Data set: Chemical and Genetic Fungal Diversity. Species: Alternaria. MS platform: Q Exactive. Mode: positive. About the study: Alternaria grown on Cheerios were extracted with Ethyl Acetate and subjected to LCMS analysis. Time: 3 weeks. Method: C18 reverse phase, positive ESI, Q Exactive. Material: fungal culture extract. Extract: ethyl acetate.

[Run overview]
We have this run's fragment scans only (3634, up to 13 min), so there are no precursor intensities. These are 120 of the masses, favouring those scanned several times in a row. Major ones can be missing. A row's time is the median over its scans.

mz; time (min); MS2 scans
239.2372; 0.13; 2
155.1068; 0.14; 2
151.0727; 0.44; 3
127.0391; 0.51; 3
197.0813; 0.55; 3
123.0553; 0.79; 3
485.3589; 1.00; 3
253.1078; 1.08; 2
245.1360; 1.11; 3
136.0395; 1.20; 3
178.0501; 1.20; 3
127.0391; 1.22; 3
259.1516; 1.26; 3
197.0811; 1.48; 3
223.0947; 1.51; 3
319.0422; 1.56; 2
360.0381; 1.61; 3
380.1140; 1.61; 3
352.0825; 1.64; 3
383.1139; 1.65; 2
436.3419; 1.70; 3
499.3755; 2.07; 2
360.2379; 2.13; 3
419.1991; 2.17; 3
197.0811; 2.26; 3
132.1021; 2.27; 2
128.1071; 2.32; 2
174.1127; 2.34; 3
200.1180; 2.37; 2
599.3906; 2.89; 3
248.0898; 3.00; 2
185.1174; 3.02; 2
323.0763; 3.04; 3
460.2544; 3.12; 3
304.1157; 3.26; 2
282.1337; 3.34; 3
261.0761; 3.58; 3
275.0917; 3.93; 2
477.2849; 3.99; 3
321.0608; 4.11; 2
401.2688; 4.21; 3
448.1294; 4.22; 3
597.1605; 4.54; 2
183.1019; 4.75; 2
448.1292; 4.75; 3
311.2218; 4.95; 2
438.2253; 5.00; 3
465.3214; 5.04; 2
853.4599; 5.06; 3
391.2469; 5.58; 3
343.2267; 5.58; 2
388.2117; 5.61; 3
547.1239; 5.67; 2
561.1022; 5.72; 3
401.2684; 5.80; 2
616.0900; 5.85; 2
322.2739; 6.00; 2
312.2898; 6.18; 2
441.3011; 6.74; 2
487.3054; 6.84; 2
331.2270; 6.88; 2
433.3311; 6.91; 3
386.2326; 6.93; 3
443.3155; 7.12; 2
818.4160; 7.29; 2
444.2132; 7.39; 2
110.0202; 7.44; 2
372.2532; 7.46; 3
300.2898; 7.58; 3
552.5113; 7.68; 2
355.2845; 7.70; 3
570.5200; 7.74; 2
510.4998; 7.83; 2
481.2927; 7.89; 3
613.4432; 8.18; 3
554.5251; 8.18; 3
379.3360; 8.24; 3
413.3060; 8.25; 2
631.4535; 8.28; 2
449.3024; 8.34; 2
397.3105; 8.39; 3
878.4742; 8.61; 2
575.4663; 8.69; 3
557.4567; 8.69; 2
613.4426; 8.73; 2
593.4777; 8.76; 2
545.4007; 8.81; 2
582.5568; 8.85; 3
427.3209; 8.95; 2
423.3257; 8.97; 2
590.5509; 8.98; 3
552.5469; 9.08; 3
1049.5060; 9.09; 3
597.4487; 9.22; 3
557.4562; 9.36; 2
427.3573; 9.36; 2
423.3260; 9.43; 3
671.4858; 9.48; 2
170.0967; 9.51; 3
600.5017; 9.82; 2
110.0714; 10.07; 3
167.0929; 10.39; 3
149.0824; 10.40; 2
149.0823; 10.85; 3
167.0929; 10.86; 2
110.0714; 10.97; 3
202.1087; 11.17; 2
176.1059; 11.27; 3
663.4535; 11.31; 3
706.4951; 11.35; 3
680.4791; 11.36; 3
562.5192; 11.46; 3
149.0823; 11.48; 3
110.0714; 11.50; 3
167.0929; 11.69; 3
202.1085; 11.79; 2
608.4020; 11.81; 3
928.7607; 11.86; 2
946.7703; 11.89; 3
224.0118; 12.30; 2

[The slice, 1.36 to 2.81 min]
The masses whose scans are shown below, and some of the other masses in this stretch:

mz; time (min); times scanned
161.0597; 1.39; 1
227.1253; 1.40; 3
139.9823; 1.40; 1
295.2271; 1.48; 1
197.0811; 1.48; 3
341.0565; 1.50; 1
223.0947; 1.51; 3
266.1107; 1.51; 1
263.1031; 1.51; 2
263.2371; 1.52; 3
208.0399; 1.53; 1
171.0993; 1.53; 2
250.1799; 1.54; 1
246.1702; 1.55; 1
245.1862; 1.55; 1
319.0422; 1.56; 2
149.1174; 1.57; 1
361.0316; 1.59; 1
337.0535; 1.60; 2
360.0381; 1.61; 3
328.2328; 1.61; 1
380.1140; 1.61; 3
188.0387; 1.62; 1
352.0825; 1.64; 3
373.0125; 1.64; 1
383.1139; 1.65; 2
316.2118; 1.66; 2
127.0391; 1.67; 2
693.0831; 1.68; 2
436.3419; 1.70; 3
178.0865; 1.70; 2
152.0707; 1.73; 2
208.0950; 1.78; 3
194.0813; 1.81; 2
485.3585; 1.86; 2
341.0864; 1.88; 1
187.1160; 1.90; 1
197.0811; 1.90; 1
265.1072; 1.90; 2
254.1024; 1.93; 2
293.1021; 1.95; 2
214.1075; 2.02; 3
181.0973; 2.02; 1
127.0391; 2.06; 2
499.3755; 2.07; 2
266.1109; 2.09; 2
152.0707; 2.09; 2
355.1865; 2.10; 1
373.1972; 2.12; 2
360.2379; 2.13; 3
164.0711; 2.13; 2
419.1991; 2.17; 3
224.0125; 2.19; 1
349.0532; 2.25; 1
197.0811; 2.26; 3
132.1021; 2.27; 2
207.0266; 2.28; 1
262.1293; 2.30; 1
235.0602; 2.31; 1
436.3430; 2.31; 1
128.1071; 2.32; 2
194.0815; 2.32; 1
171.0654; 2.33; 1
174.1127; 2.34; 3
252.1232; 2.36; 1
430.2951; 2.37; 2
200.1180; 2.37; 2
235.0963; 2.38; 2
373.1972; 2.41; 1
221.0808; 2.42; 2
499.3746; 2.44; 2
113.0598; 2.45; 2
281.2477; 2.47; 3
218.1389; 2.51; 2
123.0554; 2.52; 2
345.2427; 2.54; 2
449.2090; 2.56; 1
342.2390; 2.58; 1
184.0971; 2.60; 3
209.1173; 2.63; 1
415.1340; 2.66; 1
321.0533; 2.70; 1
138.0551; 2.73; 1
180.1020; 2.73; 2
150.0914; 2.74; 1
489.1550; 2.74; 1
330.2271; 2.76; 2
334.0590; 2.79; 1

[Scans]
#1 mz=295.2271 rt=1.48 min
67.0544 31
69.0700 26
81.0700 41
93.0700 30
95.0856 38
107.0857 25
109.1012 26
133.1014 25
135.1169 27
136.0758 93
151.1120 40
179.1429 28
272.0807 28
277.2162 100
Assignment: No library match. No formula scored well. Neutral losses: H2O to 277.2162. Fragments with one fitting formula: 151.1120 C10H15O+, 135.1169 C10H15+, 133.1014 C10H13+, 109.1012 C8H13+, 107.0857 C8H11+, 95.0856 C7H11+, 93.0700 C7H9+, 81.0700 C6H9+, 69.0700 C5H9+, 67.0544 C5H7+.

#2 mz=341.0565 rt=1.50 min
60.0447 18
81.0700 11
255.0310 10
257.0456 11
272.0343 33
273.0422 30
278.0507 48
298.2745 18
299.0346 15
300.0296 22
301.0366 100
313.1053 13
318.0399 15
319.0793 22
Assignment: Probably not a sample metabolite as such: iron adduct ion, FeC13H19NO6+. This scan alone may not settle the call.

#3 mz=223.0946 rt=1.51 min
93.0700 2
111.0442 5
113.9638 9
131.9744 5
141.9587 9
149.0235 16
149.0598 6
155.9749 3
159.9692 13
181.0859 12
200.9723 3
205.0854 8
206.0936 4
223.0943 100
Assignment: Ion formula probably C10H16NaO4+. This ion alone may not settle the call.

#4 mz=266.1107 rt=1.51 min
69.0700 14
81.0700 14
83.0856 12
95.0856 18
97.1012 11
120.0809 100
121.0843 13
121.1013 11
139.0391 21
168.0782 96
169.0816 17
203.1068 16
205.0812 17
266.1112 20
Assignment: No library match. No formula scored well. Fragments with one fitting formula: 139.0391 C7H7O3+, 83.0856 C6H11+, 81.0700 C6H9+, 69.0700 C5H9+.

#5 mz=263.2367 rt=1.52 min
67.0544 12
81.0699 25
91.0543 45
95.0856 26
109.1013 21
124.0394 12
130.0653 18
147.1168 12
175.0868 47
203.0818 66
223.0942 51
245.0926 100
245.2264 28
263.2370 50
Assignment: Composition C18H31O+; not identified further.

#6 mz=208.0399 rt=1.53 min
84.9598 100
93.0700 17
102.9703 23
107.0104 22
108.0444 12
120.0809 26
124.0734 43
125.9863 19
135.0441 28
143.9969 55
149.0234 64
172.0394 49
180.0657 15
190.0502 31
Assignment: Likely inorganic or metal-containing ion. This scan alone may not settle the call.

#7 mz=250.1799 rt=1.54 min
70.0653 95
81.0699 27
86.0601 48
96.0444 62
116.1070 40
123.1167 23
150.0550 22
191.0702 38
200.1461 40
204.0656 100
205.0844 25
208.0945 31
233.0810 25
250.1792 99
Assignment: Composition C15H24NO2+; not identified further.
Peak formulas, by exact mass:
- 250.1792 precursor
- 150.0550 C8H8NO2+
- 123.1167 C9H15+
- 116.1070 C6H14NO+
- 96.0444 C5H6NO+
- 86.0601 C4H8NO+
- 81.0699 C6H9+
- 70.0653 C4H8N+
Chance of each structure for C15H23NO2 [M+H]+:
- 1-(2,3-dihydro-1H-pyrrol-1-yl)-2-methyldec-8-ene-1,3-dione, CC=CCCCCC(=O)C(C)C(=O)N1C=CCC1, p=0.18
- other, p=0.82

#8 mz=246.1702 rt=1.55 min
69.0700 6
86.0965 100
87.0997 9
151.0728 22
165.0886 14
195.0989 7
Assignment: Ion formula probably C12H24NO4+. This scan alone may not settle the call.
Peak formulas, by exact mass:
- 69.0700 C5H9+

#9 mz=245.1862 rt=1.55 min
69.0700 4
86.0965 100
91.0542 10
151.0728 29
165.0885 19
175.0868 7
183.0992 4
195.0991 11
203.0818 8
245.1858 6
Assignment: Likely formula C12H24N2O3 ([M+H]+, ion C12H25N2O3+). Class: Carboxylic acids and derivatives.
Peak formulas, by exact mass:
- 245.1858 precursor
- 91.0542 C7H7+
- 86.0965 C5H12N+
- 69.0700 C5H9+
Chance of each structure for C12H24N2O3 [M+H]+:
- Isoleucylisoleucine, CCC(C)C(N)C(=O)NC(C(=O)O)C(C)CC, p=0.09
- H-Leu-Ile-OH, CCC(C)C(NC(=O)C(N)CC(C)C)C(=O)O, p=0.08
- Leucylleucine, CC(C)CC(N)C(=O)NC(CC(C)C)C(=O)O, p=0.07
- H-Ile-Leu-OH, CCC(C)C(N)C(=O)NC(CC(C)C)C(=O)O, p=0.05
- other, p=0.71

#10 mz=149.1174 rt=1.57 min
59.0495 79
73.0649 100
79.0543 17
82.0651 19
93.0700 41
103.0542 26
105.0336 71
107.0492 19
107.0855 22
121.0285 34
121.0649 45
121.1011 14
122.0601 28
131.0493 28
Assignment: Likely formula C7H16O3 ([M+H]+, ion C7H17O3+).

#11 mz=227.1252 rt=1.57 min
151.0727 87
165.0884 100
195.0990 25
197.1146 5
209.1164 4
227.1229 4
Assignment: Ion formula probably C8H15N6O2+. This ion alone may not settle the call.
Peak formulas, by exact mass:
- 227.1229 precursor
- 197.1146 C7H13N6O+
- 195.0990 C7H11N6O+
- 165.0884 C6H9N6+

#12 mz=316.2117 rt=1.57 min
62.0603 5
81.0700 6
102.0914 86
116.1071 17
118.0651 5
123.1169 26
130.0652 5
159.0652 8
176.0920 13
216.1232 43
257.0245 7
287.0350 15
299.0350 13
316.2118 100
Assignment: [M+H]+ of C16H29NO5; a weak lead is COC(=O)CCC(=O)OCCN1C(C)(C)CC(O)CC1(C)C or something close to it.
Peak formulas, by exact mass:
- 316.2118 precursor
- 216.1232 C10H18NO4+
- 176.0920 C7H14NO4+
- 159.0652 C7H11O4+
- 130.0652 C9H8N+
- 123.1169 C9H15+
- 118.0651 C8H8N+
- 116.1071 C6H14NO+
- 102.0914 C5H12NO+
- 81.0700 C6H9+
- 62.0603 C2H8NO+
Chance of each structure for C16H29NO5 [M+H]+:
- COC(=O)CCC(=O)OCCN1C(C)(C)CC(O)CC1(C)C, p=0.16
- C=C(CC(=O)OC)OOCCN1C(C)(C)CC(O)CC1(C)C, p=0.06
- COC(=O)CCC(=O)OCCN1C(C)(C)CCC(O)C1(C)C, p=0.05
- COC(=O)CCC(=O)OC1CC(C)(C)N(CCO)C(C)(C)C1 (in silico), p=0.03
- other, p=0.70

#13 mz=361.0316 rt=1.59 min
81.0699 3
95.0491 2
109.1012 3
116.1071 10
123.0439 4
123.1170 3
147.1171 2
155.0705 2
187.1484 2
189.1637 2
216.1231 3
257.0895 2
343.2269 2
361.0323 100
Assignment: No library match. No formula scored well. Fragments with one fitting formula: 155.0705 C8H11O3+, 147.1171 C11H15+, 123.1170 C9H15+, 123.0439 C7H7O2+, 116.1071 C6H14NO+, 109.1012 C8H13+, 95.0491 C6H7O+, 81.0699 C6H9+.

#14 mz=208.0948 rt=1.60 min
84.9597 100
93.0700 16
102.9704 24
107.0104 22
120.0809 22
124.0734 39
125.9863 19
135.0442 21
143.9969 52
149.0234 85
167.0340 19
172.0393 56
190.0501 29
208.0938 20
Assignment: Ion formula probably C9H15NNaO3+. This ion alone may not settle the call. Much of the strong signal is not assigned to this ion.

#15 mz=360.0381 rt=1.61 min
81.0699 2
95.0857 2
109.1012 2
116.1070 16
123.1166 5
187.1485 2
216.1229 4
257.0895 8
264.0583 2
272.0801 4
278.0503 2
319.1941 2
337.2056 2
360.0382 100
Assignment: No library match. Candidate ion formulas, none certain: C12H17ClNNaO6P+, score 0.10. Fragments with one fitting formula: 123.1166 C9H15+, 116.1070 C6H14NO+, 109.1012 C8H13+, 95.0857 C7H11+, 81.0699 C6H9+.

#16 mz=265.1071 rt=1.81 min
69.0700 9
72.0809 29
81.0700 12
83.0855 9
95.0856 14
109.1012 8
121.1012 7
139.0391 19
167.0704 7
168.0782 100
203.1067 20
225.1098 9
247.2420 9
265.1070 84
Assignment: Composition C14H17O5+; not identified further.
Peak formulas, by exact mass:
- 265.1070 precursor
- 203.1067 C13H15O2+
- 168.0782 C9H12O3+•
- 167.0704 C9H11O3+
- 139.0391 C7H7O3+
- 109.1012 C8H13+
- 95.0856 C7H11+
- 83.0855 C6H11+
- 81.0700 C6H9+
- 69.0700 C5H9+

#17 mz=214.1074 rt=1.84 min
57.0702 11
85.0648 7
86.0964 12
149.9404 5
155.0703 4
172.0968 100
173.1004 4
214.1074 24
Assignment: Composition C10H16NO4+; not identified further.
Peak formulas, by exact mass:
- 214.1074 precursor
- 172.0968 C8H14NO3+
- 155.0703 C8H11O3+
- 86.0964 C5H12N+
- 85.0648 C5H9O+
- 57.0702 C4H9+

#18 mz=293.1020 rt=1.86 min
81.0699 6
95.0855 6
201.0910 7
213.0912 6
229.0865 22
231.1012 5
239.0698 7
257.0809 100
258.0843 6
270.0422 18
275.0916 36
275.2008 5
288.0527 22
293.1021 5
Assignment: Tentative: Altenuene (C15H16O6, [M+H]+), COc1cc(O)c2c(c1)C1=CC(O)C(O)CC1(C)OC2=O, or a close isomer.
Peak formulas, by exact mass:
- 293.1021 precursor
- 275.0916 C15H15O5+
- 257.0809 C15H13O4+
- 239.0698 C15H11O3+
- 231.1012 C14H15O3+
- 229.0865 C14H13O3+
- 213.0912 C14H13O2+
- 201.0910 C13H13O2+

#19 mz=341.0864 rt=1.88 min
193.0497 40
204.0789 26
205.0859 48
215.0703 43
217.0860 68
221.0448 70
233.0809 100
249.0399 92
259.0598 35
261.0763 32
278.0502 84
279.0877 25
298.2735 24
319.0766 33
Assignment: Likely formula C15H16O9 ([M+H]+, ion C15H17O9+).
Peak formulas, by exact mass:
- 261.0763 C14H13O5+
- 259.0598 C14H11O5+
- 249.0399 C12H9O6+
- 233.0809 C13H13O4+
- 221.0448 C11H9O5+
- 217.0860 C13H13O3+
- 215.0703 C13H11O3+
- 205.0859 C12H13O3+
- 204.0789 C12H12O3+•
- 193.0497 C10H9O4+

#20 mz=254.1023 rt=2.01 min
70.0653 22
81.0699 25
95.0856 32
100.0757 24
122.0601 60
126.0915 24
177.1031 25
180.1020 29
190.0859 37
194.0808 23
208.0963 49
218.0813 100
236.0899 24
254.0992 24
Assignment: Composition C12H16NO5+; not identified further.
Peak formulas, by exact mass:
- 218.0813 C12H12NO3+
- 208.0963 C11H14NO3+
- 194.0808 C10H12NO3+
- 190.0859 C11H12NO2+
- 180.1020 C10H14NO2+
- 126.0915 C7H12NO+
- 122.0601 C7H8NO+
- 100.0757 C5H10NO+
- 95.0856 C7H11+
- 81.0699 C6H9+
- 70.0653 C4H8N+
Chance of each structure for C12H15NO5 [M+H]+:
- O=Cc1ccc2n1CC1(CC(O)C(O)CO1)OC2, p=0.11
- other, p=0.89

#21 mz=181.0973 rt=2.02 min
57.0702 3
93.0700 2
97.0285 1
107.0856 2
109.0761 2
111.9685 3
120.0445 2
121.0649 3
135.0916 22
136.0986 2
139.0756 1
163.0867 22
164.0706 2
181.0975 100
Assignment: Composition C9H13N2O2+; not identified further.
Peak formulas, by exact mass:
- 181.0975 precursor
- 164.0706 C9H10NO2+
- 163.0867 C9H11N2O+
- 139.0756 C8H11O2+
- 135.0916 C8H11N2+
- 121.0649 C8H9O+
- 120.0445 C7H6NO+
- 109.0761 C6H9N2+
- 107.0856 C8H11+
- 97.0285 C5H5O2+
- 93.0700 C7H9+
- 57.0702 C4H9+

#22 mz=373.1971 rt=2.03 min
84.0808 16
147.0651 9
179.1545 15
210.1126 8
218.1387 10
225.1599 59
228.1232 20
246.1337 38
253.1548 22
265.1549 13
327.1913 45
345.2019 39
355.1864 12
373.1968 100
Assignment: Composition C17H29N2O7+; not identified further.
Peak formulas, by exact mass:
- 373.1968 precursor
- 355.1864 C17H27N2O6+
- 345.2019 C16H29N2O6+
- 327.1913 C16H27N2O5+
- 265.1549 C14H21N2O3+
- 253.1548 C13H21N2O3+
- 246.1337 C11H20NO5+
- 228.1232 C11H18NO4+
- 225.1599 C12H21N2O2+
- 218.1387 C10H20NO4+
- 210.1126 C11H16NO3+
- 179.1545 C11H19N2+
- 147.0651 C6H11O4+
- 84.0808 C5H10N+

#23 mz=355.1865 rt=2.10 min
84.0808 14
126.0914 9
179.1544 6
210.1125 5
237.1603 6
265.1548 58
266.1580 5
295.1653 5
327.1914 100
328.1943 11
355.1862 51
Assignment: Composition C17H27N2O6+; not identified further.
Peak formulas, by exact mass:
- 355.1862 precursor
- 327.1914 C16H27N2O5+
- 295.1653 C15H23N2O4+
- 265.1548 C14H21N2O3+
- 237.1603 C13H21N2O2+
- 210.1125 C11H16NO3+
- 179.1544 C11H19N2+
- 126.0914 C7H12NO+
- 84.0808 C5H10N+

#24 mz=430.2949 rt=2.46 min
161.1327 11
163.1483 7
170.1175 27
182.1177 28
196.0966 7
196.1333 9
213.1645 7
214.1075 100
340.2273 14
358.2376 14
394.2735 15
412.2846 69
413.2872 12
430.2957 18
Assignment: C26H39NO4, [M+H]+, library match (level 2). SMILES CCC(C)c1c(O)c(C(=O)C2C3C(C)CC(C)CC3C=CC2C2(C)OC2C)c(O)n1C.
Peak formulas, by exact mass:
- 430.2957 precursor
- 412.2846 C26H38NO3+
- 394.2735 C26H36NO2+
- 358.2376 C22H32NO3+
- 340.2273 C22H30NO2+
- 214.1075 C10H16NO4+
- 213.1645 C16H21+
- 196.1333 C11H18NO2+
- 196.0966 C10H14NO3+
- 182.1177 C10H16NO2+
- 170.1175 C9H16NO2+
- 163.1483 C12H19+
- 161.1327 C12H17+

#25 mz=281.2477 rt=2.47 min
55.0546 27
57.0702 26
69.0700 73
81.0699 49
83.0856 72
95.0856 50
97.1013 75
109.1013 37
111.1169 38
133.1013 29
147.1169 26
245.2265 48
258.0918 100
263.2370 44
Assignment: Formula only (level 4): C18H32O2, [M+H]+.
Peak formulas, by exact mass:
- 263.2370 C18H31O+
- 245.2265 C18H29+
- 147.1169 C11H15+
- 133.1013 C10H13+
- 111.1169 C8H15+
- 109.1013 C8H13+
- 97.1013 C7H13+
- 95.0856 C7H11+
- 83.0856 C6H11+
- 81.0699 C6H9+
- 69.0700 C5H9+
- 57.0702 C4H9+
- 55.0546 C4H7+

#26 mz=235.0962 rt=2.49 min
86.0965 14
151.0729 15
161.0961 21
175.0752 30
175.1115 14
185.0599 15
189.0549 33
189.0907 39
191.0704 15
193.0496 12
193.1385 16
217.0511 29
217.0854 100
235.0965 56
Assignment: Formula only (level 4): C13H14O4, [M+H]+.
Peak formulas, by exact mass:
- 235.0965 precursor
- 217.0854 C13H13O3+
- 193.0496 C10H9O4+
- 191.0704 C11H11O3+
- 189.0907 C12H13O2+
- 189.0549 C11H9O3+
- 185.0599 C12H9O2+
- 175.0752 C11H11O2+
- 161.0961 C11H13O+

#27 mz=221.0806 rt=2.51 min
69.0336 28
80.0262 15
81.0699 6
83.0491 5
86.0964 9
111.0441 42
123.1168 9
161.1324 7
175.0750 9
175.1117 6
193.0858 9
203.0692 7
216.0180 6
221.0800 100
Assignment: Level 4: C12H13O4+.
Peak formulas, by exact mass:
- 221.0800 precursor
- 193.0858 C11H13O3+
- 175.0750 C11H11O2+
- 111.0441 C6H7O2+
- 83.0491 C5H7O+
- 81.0699 C6H9+
- 80.0262 C5H4O+•
- 69.0336 C4H5O+

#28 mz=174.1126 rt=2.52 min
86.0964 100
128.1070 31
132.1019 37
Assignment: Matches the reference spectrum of N-acetyl-l-leucine. Formula C8H15NO3, ion [M+H]+, structure CC(=O)NC(CC(C)C)C(=O)O. Alternative with the same formula: N-Acetyl-D-allo-isoleucine (CCC(C)C(NC(C)=O)C(=O)O). Belongs to Carboxylic acids and derivatives.
Peak formulas, by exact mass:
- 132.1019 C6H14NO2+
- 128.1070 C7H14NO+
- 86.0964 C5H12N+

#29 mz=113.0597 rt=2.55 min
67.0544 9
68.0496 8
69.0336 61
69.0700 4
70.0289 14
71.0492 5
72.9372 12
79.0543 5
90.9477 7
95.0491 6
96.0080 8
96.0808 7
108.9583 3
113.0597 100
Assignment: Composition C6H9O2+; not identified further.
Peak formulas, by exact mass:
- 113.0597 precursor
- 95.0491 C6H7O+
- 71.0492 C4H7O+
- 69.0700 C5H9+
- 69.0336 C4H5O+
- 67.0544 C5H7+
Chance of each structure for C6H10O3 [M+H-H2O]+:
- (Hydroxyethyl)methacrylate, C=C(C)C(=O)OCCO, p=0.14
- other, p=0.86

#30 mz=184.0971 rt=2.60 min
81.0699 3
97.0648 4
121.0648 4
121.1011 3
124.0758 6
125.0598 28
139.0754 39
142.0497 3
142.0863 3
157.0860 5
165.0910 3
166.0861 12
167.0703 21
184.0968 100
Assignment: Composition C9H14NO3+; not identified further.
Peak formulas, by exact mass:
- 184.0968 precursor
- 167.0703 C9H11O3+
- 166.0861 C9H12NO2+
- 157.0860 C8H13O3+
- 142.0863 C7H12NO2+
- 142.0497 C6H8NO3+
- 139.0754 C8H11O2+
- 125.0598 C7H9O2+
- 124.0758 C7H10NO+
- 121.0648 C8H9O+
- 97.0648 C6H9O+
- 81.0699 C6H9+

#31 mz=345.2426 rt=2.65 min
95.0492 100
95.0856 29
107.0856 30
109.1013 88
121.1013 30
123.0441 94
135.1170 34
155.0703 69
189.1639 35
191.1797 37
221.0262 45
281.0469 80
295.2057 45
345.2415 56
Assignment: Composition C22H33O3+; not identified further. Class: Prenol lipids.
Peak formulas, by exact mass:
- 345.2415 precursor
- 295.2057 C21H27O+
- 191.1797 C14H23+
- 189.1639 C14H21+
- 155.0703 C8H11O3+
- 135.1170 C10H15+
- 123.0441 C7H7O2+
- 109.1013 C8H13+
- 107.0856 C8H11+
- 95.0856 C7H11+
- 95.0492 C6H7O+

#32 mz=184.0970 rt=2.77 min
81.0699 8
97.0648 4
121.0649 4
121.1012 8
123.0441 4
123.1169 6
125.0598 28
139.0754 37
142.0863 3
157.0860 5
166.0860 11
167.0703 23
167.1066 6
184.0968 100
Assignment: Likely formula C9H13NO3 ([M+H]+, ion C9H14NO3+).
Peak formulas, by exact mass:
- 184.0968 precursor
- 167.0703 C9H11O3+
- 166.0860 C9H12NO2+
- 157.0860 C8H13O3+
- 142.0863 C7H12NO2+
- 139.0754 C8H11O2+
- 125.0598 C7H9O2+
- 123.0441 C7H7O2+
- 121.0649 C8H9O+
- 97.0648 C6H9O+
- 81.0699 C6H9+
Chance of each structure for C9H13NO3 [M+H]+:
- 3-Aipta, CC(=O)C1=C(O)C(C(C)C)NC1=O, p=0.20
- other, p=0.80

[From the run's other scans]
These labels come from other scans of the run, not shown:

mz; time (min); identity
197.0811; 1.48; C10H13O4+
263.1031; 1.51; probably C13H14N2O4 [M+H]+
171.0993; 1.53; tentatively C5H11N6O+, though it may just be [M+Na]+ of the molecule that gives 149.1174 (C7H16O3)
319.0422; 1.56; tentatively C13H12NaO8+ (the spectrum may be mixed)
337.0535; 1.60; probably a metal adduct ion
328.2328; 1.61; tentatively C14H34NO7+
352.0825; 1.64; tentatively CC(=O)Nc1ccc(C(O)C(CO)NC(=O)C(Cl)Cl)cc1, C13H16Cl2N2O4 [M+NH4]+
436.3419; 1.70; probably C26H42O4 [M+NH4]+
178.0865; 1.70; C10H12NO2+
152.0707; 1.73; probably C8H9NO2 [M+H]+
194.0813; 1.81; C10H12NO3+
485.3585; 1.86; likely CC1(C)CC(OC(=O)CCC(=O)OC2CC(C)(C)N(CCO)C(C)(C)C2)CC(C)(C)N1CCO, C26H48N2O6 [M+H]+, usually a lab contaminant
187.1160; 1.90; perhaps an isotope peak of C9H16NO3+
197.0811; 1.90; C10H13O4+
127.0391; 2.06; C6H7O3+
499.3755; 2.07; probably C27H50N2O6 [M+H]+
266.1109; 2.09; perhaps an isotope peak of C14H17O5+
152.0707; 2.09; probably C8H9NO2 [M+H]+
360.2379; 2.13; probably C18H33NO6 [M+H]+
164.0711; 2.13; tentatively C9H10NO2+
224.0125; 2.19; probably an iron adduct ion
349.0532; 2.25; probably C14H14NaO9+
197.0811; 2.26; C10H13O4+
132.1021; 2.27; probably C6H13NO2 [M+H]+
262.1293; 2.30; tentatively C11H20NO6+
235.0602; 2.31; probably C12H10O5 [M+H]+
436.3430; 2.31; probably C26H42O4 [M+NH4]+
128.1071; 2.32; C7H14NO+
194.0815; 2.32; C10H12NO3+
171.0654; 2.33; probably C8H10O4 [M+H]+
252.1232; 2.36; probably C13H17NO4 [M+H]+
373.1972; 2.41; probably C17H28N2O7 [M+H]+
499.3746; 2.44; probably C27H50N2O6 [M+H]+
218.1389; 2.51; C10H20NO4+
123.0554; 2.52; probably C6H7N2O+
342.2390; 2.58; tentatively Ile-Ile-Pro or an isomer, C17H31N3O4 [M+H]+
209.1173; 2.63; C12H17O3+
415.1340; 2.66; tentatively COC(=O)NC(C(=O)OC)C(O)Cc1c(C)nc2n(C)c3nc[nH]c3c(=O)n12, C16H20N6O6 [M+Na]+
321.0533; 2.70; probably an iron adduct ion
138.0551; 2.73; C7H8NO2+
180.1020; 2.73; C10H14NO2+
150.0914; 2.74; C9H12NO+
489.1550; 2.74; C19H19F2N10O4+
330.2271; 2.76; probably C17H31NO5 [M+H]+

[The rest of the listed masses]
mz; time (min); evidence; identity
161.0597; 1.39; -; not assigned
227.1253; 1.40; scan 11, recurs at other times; tentatively C8H15N6O2+ (perhaps background, or a peak's tail)
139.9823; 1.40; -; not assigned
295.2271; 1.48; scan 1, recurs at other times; not assigned (perhaps background, or a peak's tail)
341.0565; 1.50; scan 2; probably an iron adduct ion
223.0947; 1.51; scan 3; tentatively C10H16NaO4+
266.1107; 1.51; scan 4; not assigned
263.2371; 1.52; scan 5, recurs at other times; probably C18H31O+ (perhaps background, or a peak's tail)
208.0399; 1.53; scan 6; probably an inorganic or metal-containing ion
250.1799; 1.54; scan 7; C15H24NO2+
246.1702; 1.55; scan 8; tentatively C12H24NO4+
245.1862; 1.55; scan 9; probably C12H24N2O3 [M+H]+
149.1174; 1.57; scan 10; probably C7H16O3 [M+H]+
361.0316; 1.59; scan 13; not assigned
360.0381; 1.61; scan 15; not assigned
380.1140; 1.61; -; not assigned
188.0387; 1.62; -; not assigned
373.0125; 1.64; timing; probably [M+K]+ of the molecule that gives 352.0825 (tentatively CC(=O)Nc1ccc(C(O)C(CO)NC(=O)C(Cl)Cl)cc1)
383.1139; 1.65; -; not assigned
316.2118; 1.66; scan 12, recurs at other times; tentatively COC(=O)CCC(=O)OCCN1C(C)(C)CC(O)CC1(C)C or an isomer, C16H29NO5 [M+H]+, usually a lab contaminant (perhaps background, or a peak's tail)
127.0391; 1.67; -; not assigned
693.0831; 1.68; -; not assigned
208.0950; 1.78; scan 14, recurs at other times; tentatively C9H15NNaO3+ (the spectrum may be mixed) (perhaps background, or a peak's tail)
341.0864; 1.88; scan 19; probably C15H16O9 [M+H]+
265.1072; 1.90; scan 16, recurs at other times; C14H17O5+ (perhaps background, or a peak's tail)
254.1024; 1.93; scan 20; C12H16NO5+
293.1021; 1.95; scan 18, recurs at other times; tentatively Altenuene or an isomer, C15H16O6 [M+H]+ (perhaps background, or a peak's tail)
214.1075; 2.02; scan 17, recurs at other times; C10H16NO4+ (perhaps background, or a peak's tail)
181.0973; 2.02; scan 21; C9H13N2O2+
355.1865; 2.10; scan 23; C17H27N2O6+
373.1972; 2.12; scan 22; C17H29N2O7+
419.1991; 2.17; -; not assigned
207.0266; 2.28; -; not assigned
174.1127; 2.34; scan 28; putatively N-acetyl-l-leucine or an isomer, C8H15NO3 [M+H]+
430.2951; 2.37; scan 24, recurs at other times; putatively CCC(C)c1c(O)c(C(=O)C2C3C(C)CC(C)CC3C=CC2C2(C)OC2C)c(O)n1C, C26H39NO4 [M+H]+ (perhaps background, or a peak's tail)
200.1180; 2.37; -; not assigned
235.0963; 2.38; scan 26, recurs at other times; probably C13H14O4 [M+H]+ (perhaps background, or a peak's tail)
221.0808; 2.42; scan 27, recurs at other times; C12H13O4+ (perhaps background, or a peak's tail)
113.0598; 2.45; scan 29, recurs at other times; C6H9O2+ (perhaps background, or a peak's tail)
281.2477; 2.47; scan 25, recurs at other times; probably C18H32O2 [M+H]+ (perhaps background, or a peak's tail)
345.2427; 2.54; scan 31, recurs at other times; C22H33O3+ (perhaps background, or a peak's tail)
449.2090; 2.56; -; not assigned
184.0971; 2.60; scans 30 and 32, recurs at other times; probably C9H13NO3 [M+H]+ (perhaps background, or a peak's tail)
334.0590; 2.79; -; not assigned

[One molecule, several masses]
- At 1.64 min, 2 masses probably come from one molecule, tentatively CC(=O)Nc1ccc(C(O)C(CO)NC(=O)C(Cl)Cl)cc1 (C13H16Cl2N2O4): 352.0825 [M+NH4]+ and 373.0125 [M+K]+.